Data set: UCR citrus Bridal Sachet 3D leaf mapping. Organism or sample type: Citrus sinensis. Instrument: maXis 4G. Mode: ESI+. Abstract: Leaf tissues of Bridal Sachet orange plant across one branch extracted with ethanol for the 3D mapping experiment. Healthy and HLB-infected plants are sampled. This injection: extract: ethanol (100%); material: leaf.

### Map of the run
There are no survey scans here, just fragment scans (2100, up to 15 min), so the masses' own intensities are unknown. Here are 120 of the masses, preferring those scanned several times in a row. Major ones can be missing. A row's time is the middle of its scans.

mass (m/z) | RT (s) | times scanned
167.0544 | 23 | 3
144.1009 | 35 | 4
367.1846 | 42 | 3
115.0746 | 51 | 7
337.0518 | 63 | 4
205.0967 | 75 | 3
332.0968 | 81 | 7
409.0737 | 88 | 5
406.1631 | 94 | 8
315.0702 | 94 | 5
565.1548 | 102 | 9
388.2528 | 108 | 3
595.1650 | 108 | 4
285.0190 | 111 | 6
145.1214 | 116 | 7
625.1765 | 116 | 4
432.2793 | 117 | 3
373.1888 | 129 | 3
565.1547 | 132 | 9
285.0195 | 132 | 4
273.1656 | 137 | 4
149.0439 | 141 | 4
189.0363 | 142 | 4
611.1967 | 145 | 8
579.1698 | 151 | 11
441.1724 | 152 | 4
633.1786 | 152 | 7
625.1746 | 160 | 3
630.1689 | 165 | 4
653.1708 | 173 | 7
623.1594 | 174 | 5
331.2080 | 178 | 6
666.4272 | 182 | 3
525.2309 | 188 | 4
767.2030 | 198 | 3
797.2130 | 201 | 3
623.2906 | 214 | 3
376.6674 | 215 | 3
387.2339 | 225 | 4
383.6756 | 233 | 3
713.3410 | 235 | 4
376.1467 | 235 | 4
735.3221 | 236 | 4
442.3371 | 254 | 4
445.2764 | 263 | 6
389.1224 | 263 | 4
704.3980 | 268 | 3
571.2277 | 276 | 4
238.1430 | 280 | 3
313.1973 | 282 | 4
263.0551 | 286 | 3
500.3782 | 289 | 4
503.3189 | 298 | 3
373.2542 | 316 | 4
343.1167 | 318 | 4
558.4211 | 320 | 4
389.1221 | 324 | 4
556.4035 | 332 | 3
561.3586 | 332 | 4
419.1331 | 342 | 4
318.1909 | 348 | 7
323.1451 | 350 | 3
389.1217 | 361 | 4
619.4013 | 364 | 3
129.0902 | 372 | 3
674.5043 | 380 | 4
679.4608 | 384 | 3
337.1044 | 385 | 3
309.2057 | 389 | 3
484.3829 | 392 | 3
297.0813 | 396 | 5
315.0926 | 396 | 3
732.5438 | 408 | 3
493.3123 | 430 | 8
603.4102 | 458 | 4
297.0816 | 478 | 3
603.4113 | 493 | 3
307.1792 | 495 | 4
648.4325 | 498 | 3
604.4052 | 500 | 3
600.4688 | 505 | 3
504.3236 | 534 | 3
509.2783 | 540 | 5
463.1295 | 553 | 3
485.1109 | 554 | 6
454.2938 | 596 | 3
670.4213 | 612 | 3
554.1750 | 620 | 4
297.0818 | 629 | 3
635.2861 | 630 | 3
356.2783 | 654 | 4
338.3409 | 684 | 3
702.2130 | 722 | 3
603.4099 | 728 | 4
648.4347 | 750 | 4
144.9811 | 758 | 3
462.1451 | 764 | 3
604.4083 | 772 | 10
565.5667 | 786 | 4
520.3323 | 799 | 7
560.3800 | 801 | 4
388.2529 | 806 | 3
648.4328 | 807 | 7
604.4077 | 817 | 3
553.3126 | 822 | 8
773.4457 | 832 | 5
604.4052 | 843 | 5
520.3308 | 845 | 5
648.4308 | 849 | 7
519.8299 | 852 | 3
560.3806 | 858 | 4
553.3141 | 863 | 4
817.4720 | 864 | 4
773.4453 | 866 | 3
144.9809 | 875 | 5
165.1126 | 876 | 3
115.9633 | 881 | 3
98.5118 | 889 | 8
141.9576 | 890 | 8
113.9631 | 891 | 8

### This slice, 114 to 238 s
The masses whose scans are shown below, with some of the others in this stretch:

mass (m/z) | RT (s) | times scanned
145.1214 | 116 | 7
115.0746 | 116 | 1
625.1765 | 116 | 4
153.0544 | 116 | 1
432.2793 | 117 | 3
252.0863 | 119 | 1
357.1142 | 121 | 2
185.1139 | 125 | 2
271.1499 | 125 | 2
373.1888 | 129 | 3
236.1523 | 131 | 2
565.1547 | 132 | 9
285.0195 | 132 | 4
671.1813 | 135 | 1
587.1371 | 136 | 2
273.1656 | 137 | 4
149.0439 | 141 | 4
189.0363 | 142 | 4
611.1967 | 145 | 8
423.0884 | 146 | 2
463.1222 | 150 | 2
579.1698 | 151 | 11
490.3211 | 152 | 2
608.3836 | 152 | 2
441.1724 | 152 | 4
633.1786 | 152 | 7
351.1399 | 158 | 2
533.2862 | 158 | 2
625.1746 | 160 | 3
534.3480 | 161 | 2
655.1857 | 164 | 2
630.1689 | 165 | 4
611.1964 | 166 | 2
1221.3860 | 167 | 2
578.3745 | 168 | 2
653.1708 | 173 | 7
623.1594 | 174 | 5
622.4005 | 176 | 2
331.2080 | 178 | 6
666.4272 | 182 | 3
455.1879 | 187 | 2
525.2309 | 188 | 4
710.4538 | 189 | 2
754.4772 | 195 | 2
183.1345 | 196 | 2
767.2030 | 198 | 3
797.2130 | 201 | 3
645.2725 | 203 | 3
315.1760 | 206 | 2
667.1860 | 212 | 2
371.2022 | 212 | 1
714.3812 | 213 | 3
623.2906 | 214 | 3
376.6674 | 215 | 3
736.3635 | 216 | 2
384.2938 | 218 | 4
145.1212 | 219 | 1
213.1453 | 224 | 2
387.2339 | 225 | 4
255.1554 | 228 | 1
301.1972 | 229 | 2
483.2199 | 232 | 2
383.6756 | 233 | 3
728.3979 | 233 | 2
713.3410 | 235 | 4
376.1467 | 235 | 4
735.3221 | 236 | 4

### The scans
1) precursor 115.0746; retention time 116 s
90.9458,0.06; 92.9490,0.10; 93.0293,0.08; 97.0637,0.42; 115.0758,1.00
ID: Ion C6H11O2+, likely [M+H]+ of C6H10O2; structure open.
Annotated peaks:
115.0758 C6H11O2+ precursor
97.0637 C6H9O+ loss of H2O
Candidates for C6H10O2 [M+H]+, with the chance of each:
Cyclopentanecarboxylic acid, O=C(O)C1CCCC1 (0.14)
5-Hexanolide, CC1CCCC(=O)O1 (0.04)
Hexane-2,5-dione, CC(=O)CCC(C)=O (0.04)
Gamma-Caprolactone, CCC1CCC(=O)O1 (0.03)
something else (0.75)

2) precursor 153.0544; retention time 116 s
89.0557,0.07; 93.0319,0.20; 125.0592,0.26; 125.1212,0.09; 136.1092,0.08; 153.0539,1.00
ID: Ion C8H9O3+, likely [M+H]+ of C8H8O3; structure open.
Annotated peaks:
153.0539 C8H9O3+ precursor
125.0592 C7H9O2+ loss of CO
93.0319 C6H5O+ loss of C2H4O2
Candidates for C8H8O3 [M+H]+, with the chance of each:
(5-methylidene-4-oxocyclopent-2-en-1-yl) acetate, C=C1C(=O)C=CC1OC(C)=O (0.22)
5-methoxy-4-oxocyclohexa-1,5-diene-1-carbaldehyde, COC1=CC(C=O)=CCC1=O (0.10)
3-Methoxy-2,5-toluquinone, COC1=CC(=O)C=C(C)C1=O (0.05)
3-(furan-2-yl)-3-methoxyprop-2-enal, COC(=CC=O)c1ccco1 (0.03)
something else (0.60)

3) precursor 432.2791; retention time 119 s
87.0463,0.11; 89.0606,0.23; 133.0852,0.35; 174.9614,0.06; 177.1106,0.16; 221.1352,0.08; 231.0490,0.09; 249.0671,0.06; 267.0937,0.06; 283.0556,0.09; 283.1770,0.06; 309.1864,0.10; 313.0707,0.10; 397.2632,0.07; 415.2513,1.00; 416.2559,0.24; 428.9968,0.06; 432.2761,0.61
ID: [M+NH4]+ of C18H38O10, probably Nonaethylene glycol, OCCOCCOCCOCCOCCOCCOCCOCCOCCO. A better scan would help confirm this.
Annotated peaks:
432.2761 C18H42NO10+ precursor
415.2513 C18H39O10+ loss of NH3
177.1106 C8H17O4+
133.0852 C6H13O3+
89.0606 C4H9O2+
Candidates for C18H38O10 [M+NH4]+, with the chance of each:
Nonaethylene glycol, OCCOCCOCCOCCOCCOCCOCCOCCOCCO (0.81)
something else (0.19)

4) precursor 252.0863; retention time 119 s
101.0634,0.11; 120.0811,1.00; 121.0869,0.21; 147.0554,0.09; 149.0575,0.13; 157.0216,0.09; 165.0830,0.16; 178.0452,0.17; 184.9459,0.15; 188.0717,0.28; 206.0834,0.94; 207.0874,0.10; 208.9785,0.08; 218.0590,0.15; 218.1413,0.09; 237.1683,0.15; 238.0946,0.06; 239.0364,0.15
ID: The ion is C12H14NO5+. A better scan would help confirm this.

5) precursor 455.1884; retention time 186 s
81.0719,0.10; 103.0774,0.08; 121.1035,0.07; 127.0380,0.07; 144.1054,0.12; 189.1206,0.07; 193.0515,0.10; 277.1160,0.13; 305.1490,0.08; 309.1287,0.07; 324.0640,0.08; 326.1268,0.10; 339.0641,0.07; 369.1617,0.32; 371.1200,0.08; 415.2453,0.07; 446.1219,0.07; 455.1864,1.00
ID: Best ion formula, uncertain: C20H32NaO10+. A better scan would help confirm this.

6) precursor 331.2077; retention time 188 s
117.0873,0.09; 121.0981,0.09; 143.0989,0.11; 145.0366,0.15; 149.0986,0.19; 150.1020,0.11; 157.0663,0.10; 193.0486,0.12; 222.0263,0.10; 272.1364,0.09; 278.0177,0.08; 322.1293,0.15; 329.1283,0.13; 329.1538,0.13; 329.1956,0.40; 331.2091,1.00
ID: Best ion formula, uncertain: C15H32NaO6+. Another ion of the same compound would help confirm this.

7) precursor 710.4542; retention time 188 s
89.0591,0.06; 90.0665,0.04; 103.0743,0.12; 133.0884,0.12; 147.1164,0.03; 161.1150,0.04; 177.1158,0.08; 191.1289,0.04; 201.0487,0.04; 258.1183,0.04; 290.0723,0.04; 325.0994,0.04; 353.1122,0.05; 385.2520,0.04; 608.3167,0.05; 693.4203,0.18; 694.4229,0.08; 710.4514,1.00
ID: Best ion formula, uncertain: C31H68NO16+.
Annotated peaks:
710.4514 C31H68NO16+ precursor
693.4203 C31H65O16+ loss of NH3
385.2520 C28H33O+
290.0723 C7H16NO11+
258.1183 C8H20NO8+
191.1289 C9H19O4+
147.1164 C11H15+
103.0743 C5H11O2+
89.0591 C4H9O2+

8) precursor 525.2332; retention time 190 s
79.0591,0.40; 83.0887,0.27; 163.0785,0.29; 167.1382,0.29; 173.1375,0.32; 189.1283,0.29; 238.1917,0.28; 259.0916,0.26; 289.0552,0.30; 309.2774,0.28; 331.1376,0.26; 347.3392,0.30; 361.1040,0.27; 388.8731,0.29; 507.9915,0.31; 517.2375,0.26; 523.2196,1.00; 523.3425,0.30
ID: Best ion formula, uncertain: C24H38NaO11+. A better scan would help confirm this.

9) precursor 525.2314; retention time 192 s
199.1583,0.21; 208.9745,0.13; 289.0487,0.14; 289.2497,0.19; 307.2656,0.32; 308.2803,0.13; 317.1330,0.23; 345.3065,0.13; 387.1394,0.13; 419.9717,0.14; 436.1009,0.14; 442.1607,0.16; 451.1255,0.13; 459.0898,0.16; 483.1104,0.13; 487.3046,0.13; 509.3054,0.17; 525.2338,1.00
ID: Best ion formula, uncertain: C24H38NaO11+. A better scan would help confirm this.

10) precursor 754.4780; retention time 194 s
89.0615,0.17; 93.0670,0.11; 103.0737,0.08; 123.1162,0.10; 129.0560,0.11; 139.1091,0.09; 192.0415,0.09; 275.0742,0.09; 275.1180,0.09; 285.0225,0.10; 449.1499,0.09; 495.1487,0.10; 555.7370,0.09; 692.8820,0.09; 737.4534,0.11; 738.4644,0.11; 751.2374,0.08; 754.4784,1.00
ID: Best ion formula, uncertain: C33H72NO17+. A better scan would help confirm this.

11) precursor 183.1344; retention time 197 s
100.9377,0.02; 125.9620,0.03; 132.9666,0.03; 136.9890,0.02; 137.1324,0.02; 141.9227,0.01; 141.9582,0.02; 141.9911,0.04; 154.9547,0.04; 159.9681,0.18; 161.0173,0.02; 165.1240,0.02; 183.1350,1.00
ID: The ion is C9H20NaO2+. Another ion of the same compound would help confirm this.

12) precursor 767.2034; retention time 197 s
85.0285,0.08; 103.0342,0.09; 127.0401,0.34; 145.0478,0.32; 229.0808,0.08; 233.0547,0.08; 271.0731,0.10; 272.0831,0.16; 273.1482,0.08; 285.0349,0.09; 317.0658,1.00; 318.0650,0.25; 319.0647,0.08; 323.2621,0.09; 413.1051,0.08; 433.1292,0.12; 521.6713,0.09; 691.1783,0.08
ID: Best ion formula, uncertain: C34H39O20+.
Annotated peaks:
691.1783 C32H35O17+ loss of C2H4O3
413.1051 C18H21O11+
319.0647 C12H15O10+
317.0658 C16H13O7+
273.1482 C17H21O3+
271.0731 C19H11O2+
145.0478 C6H9O4+
85.0285 C4H5O2+

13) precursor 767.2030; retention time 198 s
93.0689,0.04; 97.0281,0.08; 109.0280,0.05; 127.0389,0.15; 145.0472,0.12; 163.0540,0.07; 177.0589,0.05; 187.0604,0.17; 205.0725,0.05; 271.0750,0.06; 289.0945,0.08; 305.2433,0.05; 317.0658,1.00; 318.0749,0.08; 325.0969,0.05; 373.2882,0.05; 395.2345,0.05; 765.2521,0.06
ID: Best ion formula, uncertain: C34H39O20+.
Annotated peaks:
317.0658 C16H13O7+
271.0750 C19H11O2+
187.0604 C8H11O5+
163.0540 C13H7+
127.0389 C6H7O3+
109.0280 C6H5O2+
97.0281 C5H5O2+
93.0689 C7H9+

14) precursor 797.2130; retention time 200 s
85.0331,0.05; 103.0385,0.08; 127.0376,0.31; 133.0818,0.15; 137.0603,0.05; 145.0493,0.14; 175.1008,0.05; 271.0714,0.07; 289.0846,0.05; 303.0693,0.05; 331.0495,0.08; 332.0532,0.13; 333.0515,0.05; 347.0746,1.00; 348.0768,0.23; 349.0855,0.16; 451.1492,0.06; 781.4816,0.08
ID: Best ion formula, uncertain: C35H41O21+.
Annotated peaks:
349.0855 C24H13O3+
347.0746 C17H15O8+
331.0495 C9H15O13+
303.0693 C12H15O9+
289.0846 C19H13O3+
145.0493 C6H9O4+
137.0603 C8H9O2+
127.0376 C6H7O3+
103.0385 C4H7O3+

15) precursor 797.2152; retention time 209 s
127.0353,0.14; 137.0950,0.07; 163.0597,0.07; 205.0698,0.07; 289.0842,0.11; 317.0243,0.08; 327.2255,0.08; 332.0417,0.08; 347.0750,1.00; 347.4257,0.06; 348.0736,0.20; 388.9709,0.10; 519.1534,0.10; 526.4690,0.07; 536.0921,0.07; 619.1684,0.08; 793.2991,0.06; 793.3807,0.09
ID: Best ion formula, uncertain: C35H41O21+. A better scan would help confirm this.
Annotated peaks:
519.1534 C18H31O17+
347.0750 C17H15O8+
289.0842 C19H13O3+
205.0698 C8H13O6+
163.0597 C6H11O5+
137.0950 C9H13O+

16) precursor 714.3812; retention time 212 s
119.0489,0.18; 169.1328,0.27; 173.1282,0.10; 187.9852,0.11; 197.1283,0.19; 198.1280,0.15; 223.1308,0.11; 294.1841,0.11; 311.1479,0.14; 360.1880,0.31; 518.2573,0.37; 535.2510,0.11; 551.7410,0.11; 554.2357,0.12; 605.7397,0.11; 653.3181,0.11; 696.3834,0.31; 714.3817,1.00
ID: Best ion formula, uncertain: C35H52N7O9+. A better scan would help confirm this.
Annotated peaks:
714.3817 C35H52N7O9+ precursor
653.3181 C34H45N4O9+ loss of CH7N3
294.1841 C20H24NO+
198.1280 C14H16N+
197.1283 C10H17N2O2+
173.1282 C8H17N2O2+
169.1328 C9H17N2O+
119.0489 C8H7O+

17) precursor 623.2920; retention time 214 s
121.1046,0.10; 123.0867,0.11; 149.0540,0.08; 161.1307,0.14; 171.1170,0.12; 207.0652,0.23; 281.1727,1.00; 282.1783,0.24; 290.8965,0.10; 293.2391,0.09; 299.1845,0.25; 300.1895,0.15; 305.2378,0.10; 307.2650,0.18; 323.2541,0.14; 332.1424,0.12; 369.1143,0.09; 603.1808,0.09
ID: Mass differences fit C12H20O10 to 299.1845. Small ions: 171.1170 C13H15+.

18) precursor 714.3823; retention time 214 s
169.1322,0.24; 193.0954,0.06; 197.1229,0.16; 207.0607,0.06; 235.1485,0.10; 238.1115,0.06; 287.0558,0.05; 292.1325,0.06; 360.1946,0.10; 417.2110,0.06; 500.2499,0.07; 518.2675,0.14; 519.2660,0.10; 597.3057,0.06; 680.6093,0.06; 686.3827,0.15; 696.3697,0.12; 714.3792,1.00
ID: Best ion formula, uncertain: C35H52N7O9+.
Annotated peaks:
714.3792 C35H52N7O9+ precursor
696.3697 C35H50N7O8+ loss of H2O
686.3827 C34H52N7O8+ loss of CO
500.2499 C25H34N5O6+
238.1115 C6H16N5O5+
197.1229 C5H17N4O4+
193.0954 C10H13N2O2+
169.1322 C9H17N2O+
Candidates for C35H51N7O9 [M+H]+, with the chance of each:
CCC(C)C1N=C(O)C(Cc2ccccc2)N=C(O)C2CCCN2C(=O)C(C(C)O)N=C(O)C2CCCN2C(=O)C(CO)N=C(O)C(C)N=C1O (0.07)
CC1NC(=O)C2CCCN2C(=O)C(CO)NC(=O)C(C(C)C)NC(=O)C(C(C)C)NC(=O)C2CCCN2C(=O)C(Cc2ccc(O)cc2)NC1=O (in silico) (0.03)
something else (0.90)

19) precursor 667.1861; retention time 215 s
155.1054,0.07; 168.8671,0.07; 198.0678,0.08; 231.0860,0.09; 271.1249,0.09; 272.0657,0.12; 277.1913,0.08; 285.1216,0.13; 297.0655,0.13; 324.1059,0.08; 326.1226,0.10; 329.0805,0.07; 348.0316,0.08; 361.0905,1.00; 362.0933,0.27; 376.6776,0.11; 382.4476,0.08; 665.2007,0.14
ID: Best ion formula, uncertain: C30H35O17+.
Annotated peaks:
361.0905 C18H17O8+
329.0805 C21H13O4+
277.1913 C21H25+
231.0860 C10H15O6+
155.1054 C9H15O2+

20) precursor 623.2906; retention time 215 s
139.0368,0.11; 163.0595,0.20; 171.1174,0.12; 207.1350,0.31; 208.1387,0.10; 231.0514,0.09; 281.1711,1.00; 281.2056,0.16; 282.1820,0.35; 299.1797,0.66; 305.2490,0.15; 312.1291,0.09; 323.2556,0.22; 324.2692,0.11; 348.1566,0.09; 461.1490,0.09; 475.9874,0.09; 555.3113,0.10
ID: No annotation.

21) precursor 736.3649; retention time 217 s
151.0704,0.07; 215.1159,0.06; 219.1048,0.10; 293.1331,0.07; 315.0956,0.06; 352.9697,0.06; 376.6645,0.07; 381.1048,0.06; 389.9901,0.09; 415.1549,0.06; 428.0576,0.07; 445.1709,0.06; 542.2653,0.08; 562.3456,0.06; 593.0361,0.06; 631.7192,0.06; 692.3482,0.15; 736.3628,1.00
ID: Ion C35H51N7NaO9+, likely [M+Na]+ of C35H51N7O9; structure open. Another ion of the same compound would help confirm this.
Annotated peaks:
736.3628 C35H51N7NaO9+ precursor
219.1048 C5H16N4NaO4+

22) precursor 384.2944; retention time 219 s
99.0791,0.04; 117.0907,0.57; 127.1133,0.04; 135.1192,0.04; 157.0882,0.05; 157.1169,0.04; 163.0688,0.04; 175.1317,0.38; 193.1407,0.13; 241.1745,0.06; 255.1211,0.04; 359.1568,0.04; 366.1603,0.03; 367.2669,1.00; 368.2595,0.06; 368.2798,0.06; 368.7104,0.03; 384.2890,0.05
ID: Best ion formula, uncertain: C18H42NO7+.
Annotated peaks:
368.2595 C17H38NO7+ loss of CH4
367.2669 C18H39O7+ loss of NH3
175.1317 C9H19O3+
117.0907 C6H13O2+
Candidates for C18H38O7 [M+NH4]+, with the chance of each:
OCCCOCCCOCCCOCCCOCCCOCCCO (0.38)
something else (0.62)

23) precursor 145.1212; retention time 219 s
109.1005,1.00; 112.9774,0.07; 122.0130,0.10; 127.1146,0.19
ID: Ion C8H17O2+, likely [M+H]+ of C8H16O2; structure open. A better scan would help confirm this.
Annotated peaks:
109.1005 C8H13+ loss of 2 H2O
Candidates for C8H16O2 [M+H]+, with the chance of each:
Tetrahydro-2,5-dimethyl-2H-pyranmethanol, CC1CCC(C)(CO)OC1 (0.11)
something else (0.89)

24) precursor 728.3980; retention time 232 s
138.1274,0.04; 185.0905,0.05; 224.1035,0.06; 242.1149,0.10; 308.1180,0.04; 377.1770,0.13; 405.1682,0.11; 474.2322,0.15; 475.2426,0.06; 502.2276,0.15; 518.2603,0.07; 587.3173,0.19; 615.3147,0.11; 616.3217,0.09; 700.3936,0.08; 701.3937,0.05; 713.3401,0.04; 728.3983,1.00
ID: Best ion formula, uncertain: C36H54N7O9+.
Annotated peaks:
728.3983 C36H54N7O9+ precursor
185.0905 C8H13N2O3+
138.1274 C9H16N+
Candidates for C36H53N7O9 [M+H]+, with the chance of each:
CC(C)CC1NC(=O)C(Cc2ccc(O)cc2)NC(=O)CNC(=O)C(CO)NC(=O)C2CCCN2C(=O)C2CCCN2C(=O)C(CC(C)C)NC1=O (0.14)
something else (0.86)

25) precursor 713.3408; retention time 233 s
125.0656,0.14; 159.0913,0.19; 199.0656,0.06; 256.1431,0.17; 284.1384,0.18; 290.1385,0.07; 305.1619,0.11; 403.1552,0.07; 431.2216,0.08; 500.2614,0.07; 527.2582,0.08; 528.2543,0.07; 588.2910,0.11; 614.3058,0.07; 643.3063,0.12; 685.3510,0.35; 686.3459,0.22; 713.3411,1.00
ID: Ion C37H45N8O7+, likely [M+H]+ of C37H44N8O7; structure open. A better scan would help confirm this.
Annotated peaks:
713.3411 C37H45N8O7+ precursor
614.3058 C33H40N7O5+ loss of C4H5NO2
284.1384 C16H18N3O2+
256.1431 C15H18N3O+
159.0913 C10H11N2+
Candidates for C37H44N8O7 [M+H]+, with the chance of each:
CC1NC(=O)CNC(=O)CNC(=O)C(Cc2ccccc2)NC(=O)C(Cc2c[nH]c3ccccc23)NC(=O)C2CCCN2C(=O)C2CCCN2C1=O (in silico) (0.19)
something else (0.81)

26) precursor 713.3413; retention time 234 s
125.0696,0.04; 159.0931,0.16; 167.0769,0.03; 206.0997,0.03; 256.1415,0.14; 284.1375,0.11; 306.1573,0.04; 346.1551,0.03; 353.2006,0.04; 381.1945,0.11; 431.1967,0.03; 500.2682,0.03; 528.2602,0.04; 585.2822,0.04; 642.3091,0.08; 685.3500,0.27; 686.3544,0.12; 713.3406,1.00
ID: Ion C37H45N8O7+, likely [M+H]+ of C37H44N8O7; structure open.
Annotated peaks:
713.3406 C37H45N8O7+ precursor
284.1375 C16H18N3O2+
125.0696 C6H9N2O+
Candidates for C37H44N8O7 [M+H]+, with the chance of each:
CC1NC(=O)CNC(=O)CNC(=O)C(Cc2ccccc2)NC(=O)C(Cc2c[nH]c3ccccc23)NC(=O)C2CCCN2C(=O)C2CCCN2C1=O (in silico) (0.21)
something else (0.79)

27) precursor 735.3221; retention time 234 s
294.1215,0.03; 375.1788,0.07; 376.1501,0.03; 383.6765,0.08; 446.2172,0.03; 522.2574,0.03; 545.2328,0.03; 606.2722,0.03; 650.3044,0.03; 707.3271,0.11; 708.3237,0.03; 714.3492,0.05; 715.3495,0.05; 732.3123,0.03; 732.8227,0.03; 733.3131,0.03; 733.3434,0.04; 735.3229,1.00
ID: Comes out with scan 25, and together they fit one molecule, C37H44N8O7, as [M+H]+ there and [M+Na]+ here. [M+Na]+ of C37H44N8O7; a weak lead is Citrusin II, CC1NC(=O)C2CCCN2C(=O)CNC(=O)CNC(=O)C(Cc2c[nH]c3ccccc23)NC(=O)C(Cc2ccccc2)NC(=O)C2CCCN2C1=O or something close to it. A better scan would help confirm this.
Annotated peaks:
735.3229 C37H44N8NaO7+ precursor
707.3271 C36H44N8NaO6+ loss of CO

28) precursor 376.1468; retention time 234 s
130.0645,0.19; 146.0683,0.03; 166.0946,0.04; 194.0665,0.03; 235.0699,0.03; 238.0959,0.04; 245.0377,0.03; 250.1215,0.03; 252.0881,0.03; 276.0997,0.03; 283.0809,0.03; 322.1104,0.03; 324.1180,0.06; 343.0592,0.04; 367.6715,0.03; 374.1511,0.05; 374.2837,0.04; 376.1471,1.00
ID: Unknown.

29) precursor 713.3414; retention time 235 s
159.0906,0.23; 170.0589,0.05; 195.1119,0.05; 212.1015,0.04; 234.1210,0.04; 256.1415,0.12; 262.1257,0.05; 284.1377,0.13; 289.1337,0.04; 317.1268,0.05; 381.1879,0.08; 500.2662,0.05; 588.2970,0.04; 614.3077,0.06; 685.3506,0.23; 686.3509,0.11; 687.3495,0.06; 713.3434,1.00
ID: Comes out with scan 27, and together they fit one molecule, C37H44N8O7, as [M+Na]+ there and [M+H]+ here. So this ion is probably C37H45N8O7+.
Annotated peaks:
713.3434 C37H45N8O7+ precursor
614.3077 C33H40N7O5+ loss of C4H5NO2
284.1377 C16H18N3O2+
212.1015 C9H14N3O3+
195.1119 C10H15N2O2+
170.0589 C11H8NO+
159.0906 C10H11N2+
Candidates for C37H44N8O7 [M+H]+, with the chance of each:
CC1NC(=O)CNC(=O)CNC(=O)C(Cc2ccccc2)NC(=O)C(Cc2c[nH]c3ccccc23)NC(=O)C2CCCN2C(=O)C2CCCN2C1=O (in silico) (0.19)
something else (0.81)

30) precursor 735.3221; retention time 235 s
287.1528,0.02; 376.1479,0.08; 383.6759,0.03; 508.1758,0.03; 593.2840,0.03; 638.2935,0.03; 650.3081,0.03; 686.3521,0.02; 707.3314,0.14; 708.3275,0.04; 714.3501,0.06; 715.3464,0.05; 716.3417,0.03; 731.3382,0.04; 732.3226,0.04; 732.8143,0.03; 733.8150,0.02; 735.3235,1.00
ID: Elutes with scan 25, and together they fit one molecule, C37H44N8O7, as [M+H]+ there and [M+Na]+ here. [M+Na]+ of C37H44N8O7; a weak lead is Citrusin II, CC1NC(=O)C2CCCN2C(=O)CNC(=O)CNC(=O)C(Cc2c[nH]c3ccccc23)NC(=O)C(Cc2ccccc2)NC(=O)C2CCCN2C1=O or something close to it. A better scan would help confirm this.
Annotated peaks:
735.3235 C37H44N8NaO7+ precursor
707.3314 C36H44N8NaO6+ loss of CO

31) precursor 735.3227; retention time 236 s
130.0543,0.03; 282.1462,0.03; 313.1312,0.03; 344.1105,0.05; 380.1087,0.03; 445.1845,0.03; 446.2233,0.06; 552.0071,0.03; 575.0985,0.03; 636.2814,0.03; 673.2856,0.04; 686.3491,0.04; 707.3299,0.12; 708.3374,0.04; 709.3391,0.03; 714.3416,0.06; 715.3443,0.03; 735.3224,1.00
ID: Elutes with scan 25, and the two masses fit one molecule, C37H44N8O7, as [M+H]+ there and [M+Na]+ here. [M+Na]+ of C37H44N8O7; a weak lead is Citrusin II, CC1NC(=O)C2CCCN2C(=O)CNC(=O)CNC(=O)C(Cc2c[nH]c3ccccc23)NC(=O)C(Cc2ccccc2)NC(=O)C2CCCN2C1=O or something close to it. A better scan would help confirm this.
Annotated peaks:
735.3224 C37H44N8NaO7+ precursor
707.3299 C36H44N8NaO6+ loss of CO

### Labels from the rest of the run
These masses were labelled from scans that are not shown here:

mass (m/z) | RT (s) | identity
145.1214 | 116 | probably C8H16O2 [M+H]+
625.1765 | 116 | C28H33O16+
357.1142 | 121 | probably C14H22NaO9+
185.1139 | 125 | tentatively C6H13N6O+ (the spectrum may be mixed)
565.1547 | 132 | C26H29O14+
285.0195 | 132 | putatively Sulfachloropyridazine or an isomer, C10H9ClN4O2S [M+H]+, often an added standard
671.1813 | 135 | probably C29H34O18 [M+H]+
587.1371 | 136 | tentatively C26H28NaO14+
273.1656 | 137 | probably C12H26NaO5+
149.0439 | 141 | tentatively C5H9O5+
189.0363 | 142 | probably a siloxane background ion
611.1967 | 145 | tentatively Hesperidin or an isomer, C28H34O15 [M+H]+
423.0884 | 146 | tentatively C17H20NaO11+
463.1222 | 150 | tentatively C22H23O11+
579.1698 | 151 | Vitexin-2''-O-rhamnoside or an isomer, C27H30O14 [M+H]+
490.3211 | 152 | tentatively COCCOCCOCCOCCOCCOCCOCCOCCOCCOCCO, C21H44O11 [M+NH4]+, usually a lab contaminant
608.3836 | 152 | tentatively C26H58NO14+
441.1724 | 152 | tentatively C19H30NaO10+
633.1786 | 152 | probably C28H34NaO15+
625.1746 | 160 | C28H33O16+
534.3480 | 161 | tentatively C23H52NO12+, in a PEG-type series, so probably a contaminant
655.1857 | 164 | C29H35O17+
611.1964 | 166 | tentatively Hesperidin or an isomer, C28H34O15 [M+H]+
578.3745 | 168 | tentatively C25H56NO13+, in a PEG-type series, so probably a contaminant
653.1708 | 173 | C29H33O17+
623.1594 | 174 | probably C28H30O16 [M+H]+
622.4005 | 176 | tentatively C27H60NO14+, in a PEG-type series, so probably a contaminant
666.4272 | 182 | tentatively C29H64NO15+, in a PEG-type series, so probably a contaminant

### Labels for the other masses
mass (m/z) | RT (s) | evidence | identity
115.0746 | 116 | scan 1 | probably C6H10O2 [M+H]+
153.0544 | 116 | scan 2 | probably C8H8O3 [M+H]+
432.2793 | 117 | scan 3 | likely Nonaethylene glycol, C18H38O10 [M+NH4]+, usually a lab contaminant
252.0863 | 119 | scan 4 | probably C12H14NO5+
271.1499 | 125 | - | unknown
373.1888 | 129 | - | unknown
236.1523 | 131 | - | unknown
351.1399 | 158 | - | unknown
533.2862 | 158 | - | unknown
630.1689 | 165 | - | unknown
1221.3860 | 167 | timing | probably [2M+H]+ of the molecule that gives 611.1964 (tentatively Hesperidin or an isomer)
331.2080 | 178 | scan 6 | tentatively C15H32NaO6+
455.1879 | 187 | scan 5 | tentatively C20H32NaO10+
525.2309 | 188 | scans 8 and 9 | tentatively C24H38NaO11+
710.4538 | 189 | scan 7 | tentatively C31H68NO16+, in a PEG-type series, so probably a contaminant
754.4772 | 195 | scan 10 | tentatively C33H72NO17+, in a PEG-type series, so probably a contaminant
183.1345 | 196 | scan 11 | probably C9H20NaO2+
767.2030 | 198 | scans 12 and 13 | tentatively C34H39O20+
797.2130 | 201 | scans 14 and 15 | tentatively C35H41O21+
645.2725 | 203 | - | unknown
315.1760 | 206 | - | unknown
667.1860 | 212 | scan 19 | tentatively C30H35O17+
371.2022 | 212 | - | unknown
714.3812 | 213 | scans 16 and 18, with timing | probably [M+H]+ of the molecule that gives 736.3635 (C35H51N7O9)
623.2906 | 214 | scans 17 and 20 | unknown
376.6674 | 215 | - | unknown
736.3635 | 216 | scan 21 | probably C35H51N7O9 [M+Na]+
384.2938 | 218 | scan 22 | tentatively C18H42NO7+
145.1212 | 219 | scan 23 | probably C8H16O2 [M+H]+
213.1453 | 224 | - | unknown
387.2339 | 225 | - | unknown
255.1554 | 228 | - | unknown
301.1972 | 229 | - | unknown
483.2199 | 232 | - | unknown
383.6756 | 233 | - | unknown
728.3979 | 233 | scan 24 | tentatively C36H54N7O9+
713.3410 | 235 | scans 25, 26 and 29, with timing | probably [M+H]+ of the molecule that gives 735.3221 (tentatively Citrusin II or an isomer)
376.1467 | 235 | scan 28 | unknown
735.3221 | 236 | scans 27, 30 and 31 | tentatively Citrusin II or an isomer, C37H44N8O7 [M+Na]+

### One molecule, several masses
- At 166 s, 2 masses probably come from one molecule, tentatively Hesperidin or an isomer (C28H34O15): 611.1964 [M+H]+ and 1221.3860 [2M+H]+.
- At 216 s, 2 masses probably come from one molecule, C35H51N7O9: 736.3635 [M+Na]+ and 714.3812 [M+H]+.
- At 236 s, 2 masses probably come from one molecule, tentatively Citrusin II or an isomer (C37H44N8O7): 735.3221 [M+Na]+ and 713.3410 [M+H]+.